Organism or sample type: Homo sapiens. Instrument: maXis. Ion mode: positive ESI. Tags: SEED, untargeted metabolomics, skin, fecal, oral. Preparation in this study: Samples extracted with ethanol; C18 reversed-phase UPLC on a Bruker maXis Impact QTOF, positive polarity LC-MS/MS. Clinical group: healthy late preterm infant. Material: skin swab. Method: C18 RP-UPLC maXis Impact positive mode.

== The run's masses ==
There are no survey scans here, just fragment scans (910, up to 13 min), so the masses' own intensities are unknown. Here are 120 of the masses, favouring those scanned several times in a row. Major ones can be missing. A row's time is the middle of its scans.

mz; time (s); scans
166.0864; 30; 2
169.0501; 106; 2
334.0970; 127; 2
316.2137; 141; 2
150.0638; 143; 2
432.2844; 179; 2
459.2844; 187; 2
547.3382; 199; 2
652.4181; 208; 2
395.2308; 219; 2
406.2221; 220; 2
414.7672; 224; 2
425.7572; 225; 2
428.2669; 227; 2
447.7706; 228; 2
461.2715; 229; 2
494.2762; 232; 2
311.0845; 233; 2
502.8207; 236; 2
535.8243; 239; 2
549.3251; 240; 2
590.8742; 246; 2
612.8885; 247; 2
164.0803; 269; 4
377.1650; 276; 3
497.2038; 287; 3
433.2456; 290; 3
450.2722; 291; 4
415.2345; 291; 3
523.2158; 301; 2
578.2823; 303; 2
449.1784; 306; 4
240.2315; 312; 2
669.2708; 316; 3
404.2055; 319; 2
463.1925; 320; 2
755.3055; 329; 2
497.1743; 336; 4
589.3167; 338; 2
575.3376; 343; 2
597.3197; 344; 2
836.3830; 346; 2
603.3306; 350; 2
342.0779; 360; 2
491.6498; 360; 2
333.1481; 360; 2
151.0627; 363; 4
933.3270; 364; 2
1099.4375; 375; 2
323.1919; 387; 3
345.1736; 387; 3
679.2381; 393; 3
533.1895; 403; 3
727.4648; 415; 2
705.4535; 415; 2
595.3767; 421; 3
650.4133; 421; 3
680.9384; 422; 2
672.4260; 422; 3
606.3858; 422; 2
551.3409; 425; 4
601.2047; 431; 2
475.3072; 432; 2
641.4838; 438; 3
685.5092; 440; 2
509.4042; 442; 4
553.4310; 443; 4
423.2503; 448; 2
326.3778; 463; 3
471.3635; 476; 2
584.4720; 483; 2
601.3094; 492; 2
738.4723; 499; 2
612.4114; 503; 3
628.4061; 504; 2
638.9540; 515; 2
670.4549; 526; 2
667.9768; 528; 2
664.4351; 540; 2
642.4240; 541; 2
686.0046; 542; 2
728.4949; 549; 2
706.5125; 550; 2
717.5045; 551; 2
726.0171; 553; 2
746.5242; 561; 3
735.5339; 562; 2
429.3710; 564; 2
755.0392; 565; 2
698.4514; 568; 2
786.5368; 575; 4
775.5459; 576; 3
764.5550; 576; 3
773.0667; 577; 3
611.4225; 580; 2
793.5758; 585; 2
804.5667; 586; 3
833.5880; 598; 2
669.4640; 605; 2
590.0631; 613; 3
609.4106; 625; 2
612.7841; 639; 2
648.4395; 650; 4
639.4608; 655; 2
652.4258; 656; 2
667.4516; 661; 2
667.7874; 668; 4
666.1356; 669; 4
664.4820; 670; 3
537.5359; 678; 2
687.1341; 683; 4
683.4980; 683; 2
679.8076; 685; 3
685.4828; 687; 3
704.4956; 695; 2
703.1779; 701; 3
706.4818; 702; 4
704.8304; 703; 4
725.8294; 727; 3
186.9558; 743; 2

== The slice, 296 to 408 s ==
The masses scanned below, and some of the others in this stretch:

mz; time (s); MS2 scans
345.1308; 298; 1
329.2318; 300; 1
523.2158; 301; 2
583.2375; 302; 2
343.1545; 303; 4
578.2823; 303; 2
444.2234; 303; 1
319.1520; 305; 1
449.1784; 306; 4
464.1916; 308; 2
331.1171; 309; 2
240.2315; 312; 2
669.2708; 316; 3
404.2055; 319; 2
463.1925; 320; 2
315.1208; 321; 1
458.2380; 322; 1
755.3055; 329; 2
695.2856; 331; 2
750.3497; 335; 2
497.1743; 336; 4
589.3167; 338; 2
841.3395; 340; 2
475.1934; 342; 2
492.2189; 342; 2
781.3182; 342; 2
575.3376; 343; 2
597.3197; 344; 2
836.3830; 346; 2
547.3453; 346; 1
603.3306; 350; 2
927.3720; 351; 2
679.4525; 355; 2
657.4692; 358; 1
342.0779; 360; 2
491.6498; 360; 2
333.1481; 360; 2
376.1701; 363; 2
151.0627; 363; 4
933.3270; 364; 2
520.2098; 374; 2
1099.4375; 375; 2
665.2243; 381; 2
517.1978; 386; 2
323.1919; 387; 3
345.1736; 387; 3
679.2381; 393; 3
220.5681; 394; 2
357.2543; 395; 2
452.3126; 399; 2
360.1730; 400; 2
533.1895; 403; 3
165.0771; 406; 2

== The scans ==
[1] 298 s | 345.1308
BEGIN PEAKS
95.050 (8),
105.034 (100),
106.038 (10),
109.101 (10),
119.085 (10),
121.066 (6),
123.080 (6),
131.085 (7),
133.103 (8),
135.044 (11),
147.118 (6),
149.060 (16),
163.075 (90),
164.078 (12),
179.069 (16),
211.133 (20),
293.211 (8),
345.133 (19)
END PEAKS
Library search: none. Formula candidates: C14H21N2O8+ 0.17.

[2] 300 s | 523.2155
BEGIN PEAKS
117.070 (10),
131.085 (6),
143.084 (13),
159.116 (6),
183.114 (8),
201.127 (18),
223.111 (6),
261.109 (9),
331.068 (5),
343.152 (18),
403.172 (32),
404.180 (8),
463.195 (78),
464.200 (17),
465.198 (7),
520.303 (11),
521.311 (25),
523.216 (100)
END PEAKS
C24H36NaO11+; most likely C24H36O11 as [M+Na]+. No structure assigned. This scan alone may not settle the call. Confidence 0.86.
Peak assignments:
- 523.216 C24H36NaO11+ precursor
- 463.195 C22H32NaO9+ (loss of C2H4O2)
- 343.152 C18H24NaO5+ (loss of C6H12O6)
- 261.109 C13H18NaO4+
- 117.070 C9H9+

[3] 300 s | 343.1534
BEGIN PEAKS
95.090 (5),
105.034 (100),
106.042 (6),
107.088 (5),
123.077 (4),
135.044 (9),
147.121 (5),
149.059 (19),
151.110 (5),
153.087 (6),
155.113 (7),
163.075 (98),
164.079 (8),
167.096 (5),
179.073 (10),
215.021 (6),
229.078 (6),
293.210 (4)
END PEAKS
Tentatively Di(propylene glycol) dibenzoate, CC(COCC(C)OC(=O)c1ccccc1)OC(=O)c1ccccc1 or a related isomer (C20H22O5, [M+H]+). Confidence 0.66.
Peak assignments:
- 163.075 C10H11O2+ (loss of C10H12O3)
- 149.059 C9H9O2+ (loss of C11H14O3)
- 135.044 C8H7O2+
- 105.034 C7H5O+
Possible structures for C20H22O5 [M+H]+ (probability):
- Di(propylene glycol) dibenzoate, CC(COCC(C)OC(=O)c1ccccc1)OC(=O)c1ccccc1 0.31
- 2-(2-benzoyloxypropoxy)propyl benzoate, CC(COC(=O)c1ccccc1)OCC(C)OC(=O)c1ccccc1 0.18
- 3-(3-benzoyloxypropoxy)propyl benzoate, O=C(OCCCOCCCOC(=O)c1ccccc1)c1ccccc1 0.09
- not listed 0.42

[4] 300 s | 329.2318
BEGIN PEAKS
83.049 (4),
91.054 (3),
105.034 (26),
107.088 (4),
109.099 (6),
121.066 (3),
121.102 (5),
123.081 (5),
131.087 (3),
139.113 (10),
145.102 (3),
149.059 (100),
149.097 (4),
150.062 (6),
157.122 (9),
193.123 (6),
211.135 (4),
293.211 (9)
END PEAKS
Tentatively the lipid FA 18:2;O3 (C18H32O5, [M+H]+). Confidence 0.55.
Peak assignments:
- 293.211 C18H29O3+ (loss of 2 H2O)
- 157.122 C9H17O2+ (loss of C9H16O3)
- 149.097 C10H13O+
- 149.059 C9H9O2+
- 139.113 C9H15O+ (loss of C9H18O4)
- 123.081 C8H11O+
- 121.102 C9H13+
- 109.099 C8H13+
- 105.034 C7H5O+

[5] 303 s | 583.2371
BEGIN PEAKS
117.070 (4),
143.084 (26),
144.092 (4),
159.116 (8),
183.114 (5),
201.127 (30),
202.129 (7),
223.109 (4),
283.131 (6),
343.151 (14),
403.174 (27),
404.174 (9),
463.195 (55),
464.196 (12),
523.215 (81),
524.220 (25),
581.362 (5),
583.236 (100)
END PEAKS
C26H40NaO13+; most likely C26H40O13 as [M+Na]+. No structure assigned. Confidence 0.72.
Peak assignments:
- 583.236 C26H40NaO13+ precursor
- 523.215 C24H36NaO11+ (loss of C2H4O2)
- 403.174 C20H28NaO7+ (loss of C6H12O6)
- 343.151 C18H24NaO5+
- 223.109 C14H16NaO+
- 117.070 C9H9+

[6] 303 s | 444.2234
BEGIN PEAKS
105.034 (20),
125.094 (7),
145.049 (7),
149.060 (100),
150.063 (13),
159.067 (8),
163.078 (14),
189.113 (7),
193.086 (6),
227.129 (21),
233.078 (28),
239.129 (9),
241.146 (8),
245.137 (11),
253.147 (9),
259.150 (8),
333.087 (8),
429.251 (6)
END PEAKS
C21H34NO9+; most likely C21H30O9 as [M+NH4]+. No structure assigned. This scan alone may not settle the call. Confidence 0.74.
Peak assignments:
- 245.137 C12H21O5+ (loss of C9H13NO4)
- 241.146 C13H21O4+
- 239.129 C13H19O4+
- 227.129 C12H19O4+
- 193.086 C11H13O3+
- 189.113 C9H17O4+
- 159.067 C7H11O4+
- 149.060 C9H9O2+
- 145.049 C6H9O4+
- 105.034 C7H5O+

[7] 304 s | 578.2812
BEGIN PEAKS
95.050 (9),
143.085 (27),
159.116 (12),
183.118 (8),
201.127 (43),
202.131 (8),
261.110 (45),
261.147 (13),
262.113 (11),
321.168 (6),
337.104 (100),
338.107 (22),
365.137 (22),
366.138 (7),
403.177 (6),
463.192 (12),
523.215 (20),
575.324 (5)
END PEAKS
Appears at about the same time as scan 5, and together they fit one molecule, C26H40O13, as [M+Na]+ there and [M+NH4]+ here. So this ion is probably C26H44NO13+.
Peak assignments:
- 463.192 C24H31O9+
- 321.168 C18H25O5+
- 261.147 C16H21O3+
- 261.110 C15H17O4+
- 201.127 C14H17O+
- 183.118 C14H15+
- 159.116 C12H15+
- 143.085 C11H11+
- 95.050 C6H7O+

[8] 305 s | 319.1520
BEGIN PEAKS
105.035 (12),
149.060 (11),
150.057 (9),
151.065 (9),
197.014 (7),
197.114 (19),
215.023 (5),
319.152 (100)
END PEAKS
C16H24NaO5+; most likely C16H24O5 as [M+Na]+. No structure assigned. Confidence 0.72. Class: Benzene and substituted derivatives.
Peak assignments:
- 319.152 C16H24NaO5+ precursor
- 197.114 C9H18NaO3+ (loss of C7H6O2)
- 149.060 C9H9O2+ (loss of C7H15NaO3)
- 105.035 C7H5O+
Possible structures for C16H24O5 [M+Na]+ (probability):
- 2-[2-(2-propoxyethoxy)ethoxy]ethyl benzoate, CCCOCCOCCOCCOC(=O)c1ccccc1 (in silico) 0.17
- not listed 0.83

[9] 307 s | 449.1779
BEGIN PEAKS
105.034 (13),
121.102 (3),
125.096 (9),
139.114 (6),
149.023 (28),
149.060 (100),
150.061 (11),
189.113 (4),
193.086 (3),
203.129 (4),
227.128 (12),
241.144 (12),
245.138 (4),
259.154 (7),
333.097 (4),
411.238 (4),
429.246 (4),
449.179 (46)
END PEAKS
Elutes with scan 6, and together they fit one molecule, C21H30O9, as [M+NH4]+ there and [M+Na]+ here. That would make the ion C21H30NaO9+.
Peak assignments:
- 449.179 C21H30NaO9+ precursor
- 333.097 C15H18NaO7+ (loss of C6H12O2)
- 149.060 C9H9O2+
- 139.114 C9H15O+
- 125.096 C8H13O+
- 105.034 C7H5O+

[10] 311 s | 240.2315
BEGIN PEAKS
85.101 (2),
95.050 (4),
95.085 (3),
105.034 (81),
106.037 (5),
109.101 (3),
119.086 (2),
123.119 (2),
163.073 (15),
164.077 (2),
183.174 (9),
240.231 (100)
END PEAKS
Composition C15H30NO+; not identified further. This scan alone may not settle the call.

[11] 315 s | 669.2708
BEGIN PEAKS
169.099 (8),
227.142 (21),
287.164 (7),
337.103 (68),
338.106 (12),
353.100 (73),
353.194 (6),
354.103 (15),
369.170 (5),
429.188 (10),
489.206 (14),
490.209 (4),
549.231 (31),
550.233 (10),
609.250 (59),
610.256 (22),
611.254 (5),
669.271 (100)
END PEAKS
Best ion formula, uncertain: C30H46NaO15+. Confidence 0.69.
Peak assignments:
- 669.271 C30H46NaO15+ precursor
- 609.250 C28H42NaO13+ (loss of C2H4O2)
- 489.206 C24H34NaO9+ (loss of C6H12O6)
- 429.188 C22H30NaO7+
- 369.170 C20H26NaO5+

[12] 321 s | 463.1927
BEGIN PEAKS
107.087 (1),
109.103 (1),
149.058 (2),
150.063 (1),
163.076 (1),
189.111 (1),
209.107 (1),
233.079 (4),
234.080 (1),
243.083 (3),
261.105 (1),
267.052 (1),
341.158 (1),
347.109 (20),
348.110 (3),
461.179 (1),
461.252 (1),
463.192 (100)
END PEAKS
C22H32NaO9+; most likely C22H32O9 as [M+Na]+. No structure assigned. Confidence 0.85.
Peak assignments:
- 463.192 C22H32NaO9+ precursor
- 347.109 C16H20NaO7+ (loss of C6H12O2)
- 189.111 C9H17O4+
- 163.076 C10H11O2+
- 109.103 C8H13+
- 107.087 C8H11+

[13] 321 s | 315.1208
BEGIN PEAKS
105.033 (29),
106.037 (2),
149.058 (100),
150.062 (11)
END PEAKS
[M+H]+ of C18H18O5, probably Diethylene glycol dibenzoate, O=C(OCCOCCOC(=O)c1ccccc1)c1ccccc1. This scan alone may not settle the call. Confidence 0.80.
Peak assignments:
- 149.058 C9H9O2+ (piece *CCOC(=O)c1ccccc1)
- 105.033 C7H5O+ benzoyl
Possible structures for C18H18O5 [M+H]+ (probability):
- Diethylene glycol dibenzoate, O=C(OCCOCCOC(=O)c1ccccc1)c1ccccc1 0.80
- not listed 0.20

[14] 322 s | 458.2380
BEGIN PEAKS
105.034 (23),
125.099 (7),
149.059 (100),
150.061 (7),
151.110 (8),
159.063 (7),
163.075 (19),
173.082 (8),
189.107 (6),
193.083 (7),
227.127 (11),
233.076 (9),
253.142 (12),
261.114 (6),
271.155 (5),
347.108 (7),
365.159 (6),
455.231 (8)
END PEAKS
Appears at about the same time as scan 12, and the two masses fit one molecule, C22H32O9, as [M+Na]+ there and [M+NH4]+ here. That would make the ion C22H36NO9+.
Peak assignments:
- 365.159 C19H25O7+
- 271.155 C14H23O5+ (loss of C8H13NO4)
- 253.142 C14H21O4+
- 227.127 C12H19O4+
- 173.082 C8H13O4+
- 163.075 C10H11O2+
- 149.059 C9H9O2+
- 105.034 C7H5O+

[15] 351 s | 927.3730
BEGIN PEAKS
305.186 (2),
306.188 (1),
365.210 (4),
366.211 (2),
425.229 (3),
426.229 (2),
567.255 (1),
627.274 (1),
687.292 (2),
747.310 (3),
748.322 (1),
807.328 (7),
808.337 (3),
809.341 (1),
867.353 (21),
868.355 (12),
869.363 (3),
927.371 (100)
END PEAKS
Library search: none. No confident formula. Precursor loses C2H4O2 to 867.353, C6H12O6 to 747.310.

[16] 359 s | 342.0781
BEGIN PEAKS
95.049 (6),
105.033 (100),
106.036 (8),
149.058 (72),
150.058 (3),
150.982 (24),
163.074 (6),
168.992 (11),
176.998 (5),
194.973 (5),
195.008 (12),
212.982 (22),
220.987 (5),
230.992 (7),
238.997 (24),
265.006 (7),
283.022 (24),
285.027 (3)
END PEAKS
Likely calcium adduct ion: CaC17H19N2OCl+. Confidence 0.55.

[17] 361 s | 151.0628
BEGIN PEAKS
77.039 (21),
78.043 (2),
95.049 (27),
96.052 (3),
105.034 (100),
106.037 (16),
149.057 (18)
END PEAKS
Composition C6H7N4O+; not identified further. This scan alone may not settle the call. Some main peaks are unassigned, so the spectrum may be mixed.

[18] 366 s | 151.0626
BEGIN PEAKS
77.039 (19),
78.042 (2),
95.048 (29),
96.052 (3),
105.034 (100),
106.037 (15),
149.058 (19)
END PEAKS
C6H7N4O+; most likely C6H6N4O as [M+H]+. No structure assigned. This scan alone may not settle the call. Confidence 0.80.

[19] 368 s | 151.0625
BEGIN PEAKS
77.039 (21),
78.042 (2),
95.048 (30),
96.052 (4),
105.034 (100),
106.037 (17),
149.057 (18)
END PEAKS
Composition C6H7N4O+; not identified further. This scan alone may not settle the call. Some main peaks are unassigned, so the spectrum may be mixed.

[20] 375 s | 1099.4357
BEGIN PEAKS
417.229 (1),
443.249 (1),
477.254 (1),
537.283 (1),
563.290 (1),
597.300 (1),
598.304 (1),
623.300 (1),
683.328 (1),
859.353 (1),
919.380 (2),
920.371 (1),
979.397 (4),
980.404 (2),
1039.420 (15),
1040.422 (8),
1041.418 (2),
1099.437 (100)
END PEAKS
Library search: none. No confident formula. Precursor loses C2H4O2 to 1039.420, C6H12O6 to 919.380.

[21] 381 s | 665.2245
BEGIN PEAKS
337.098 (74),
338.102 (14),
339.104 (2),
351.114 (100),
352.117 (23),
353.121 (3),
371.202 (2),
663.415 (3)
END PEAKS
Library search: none. Formula candidates: C35H37O13+ 0.16; C28H41O18+ 0.11.

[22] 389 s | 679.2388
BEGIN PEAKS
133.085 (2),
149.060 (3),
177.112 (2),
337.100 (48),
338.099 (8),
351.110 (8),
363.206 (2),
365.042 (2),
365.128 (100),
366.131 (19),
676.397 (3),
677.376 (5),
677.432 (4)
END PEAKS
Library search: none. Formula candidates: C36H39O13+ 0.21.

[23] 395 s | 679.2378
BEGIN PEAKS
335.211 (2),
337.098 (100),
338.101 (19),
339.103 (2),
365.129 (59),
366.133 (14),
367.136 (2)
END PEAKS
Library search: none. Formula candidates: C36H39O13+ 0.15.

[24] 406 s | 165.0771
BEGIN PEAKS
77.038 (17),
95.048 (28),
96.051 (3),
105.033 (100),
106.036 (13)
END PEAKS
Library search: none. Formula candidates: C7H9N4O+ 0.82.

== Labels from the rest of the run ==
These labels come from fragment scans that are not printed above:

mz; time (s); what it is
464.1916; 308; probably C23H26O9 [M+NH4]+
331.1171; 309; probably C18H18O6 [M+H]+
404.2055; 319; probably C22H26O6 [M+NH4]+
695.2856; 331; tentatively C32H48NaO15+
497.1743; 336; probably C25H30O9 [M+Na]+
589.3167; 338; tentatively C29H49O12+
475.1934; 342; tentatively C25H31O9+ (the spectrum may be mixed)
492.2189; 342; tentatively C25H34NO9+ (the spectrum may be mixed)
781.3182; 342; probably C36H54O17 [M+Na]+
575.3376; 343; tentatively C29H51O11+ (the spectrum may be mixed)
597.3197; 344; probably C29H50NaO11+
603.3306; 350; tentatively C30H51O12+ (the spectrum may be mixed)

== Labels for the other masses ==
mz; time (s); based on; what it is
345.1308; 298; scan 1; unassigned
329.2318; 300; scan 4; tentatively FA 18:2;O3, C18H32O5 [M+H]+
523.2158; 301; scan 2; probably C24H36O11 [M+Na]+
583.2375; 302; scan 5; probably C26H40O13 [M+Na]+
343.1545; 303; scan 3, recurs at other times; tentatively Di(propylene glycol) dibenzoate or an isomer, C20H22O5 [M+H]+, usually a lab contaminant (perhaps background, or a peak's tail)
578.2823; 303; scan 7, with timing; probably [M+NH4]+ of the molecule that gives 583.2375 (C26H40O13)
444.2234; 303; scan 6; probably C21H30O9 [M+NH4]+
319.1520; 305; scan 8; probably C16H24O5 [M+Na]+
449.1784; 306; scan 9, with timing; probably [M+Na]+ of the molecule that gives 444.2234 (C21H30O9)
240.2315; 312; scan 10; probably C15H30NO+
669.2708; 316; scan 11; tentatively C30H46NaO15+
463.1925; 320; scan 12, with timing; probably [M+Na]+ of the molecule that gives 458.2380 (C22H32O9)
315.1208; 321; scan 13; likely Diethylene glycol dibenzoate, C18H18O5 [M+H]+, usually a lab contaminant
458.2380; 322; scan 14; probably C22H32O9 [M+NH4]+
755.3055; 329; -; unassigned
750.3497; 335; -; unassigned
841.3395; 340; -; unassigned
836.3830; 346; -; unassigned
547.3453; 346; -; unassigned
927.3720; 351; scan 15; unassigned
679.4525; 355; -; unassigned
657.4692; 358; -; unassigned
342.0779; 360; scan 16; probably a calcium adduct ion
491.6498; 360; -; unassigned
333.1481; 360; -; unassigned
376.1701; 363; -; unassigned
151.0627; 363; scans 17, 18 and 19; probably C6H6N4O [M+H]+
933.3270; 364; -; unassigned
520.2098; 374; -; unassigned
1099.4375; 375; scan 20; unassigned
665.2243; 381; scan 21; unassigned
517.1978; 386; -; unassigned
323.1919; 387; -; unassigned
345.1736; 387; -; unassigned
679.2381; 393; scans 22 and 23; unassigned
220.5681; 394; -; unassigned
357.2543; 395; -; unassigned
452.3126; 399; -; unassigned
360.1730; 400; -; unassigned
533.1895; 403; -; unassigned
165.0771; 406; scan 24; unassigned

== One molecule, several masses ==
- At 302 s, 2 masses probably come from one molecule, C26H40O13: 583.2375 [M+Na]+ and 578.2823 [M+NH4]+.
- At 303 s, 2 masses probably come from one molecule, C21H30O9: 444.2234 [M+NH4]+ and 449.1784 [M+Na]+.
- At 322 s, 2 masses probably come from one molecule, C22H32O9: 458.2380 [M+NH4]+ and 463.1925 [M+Na]+.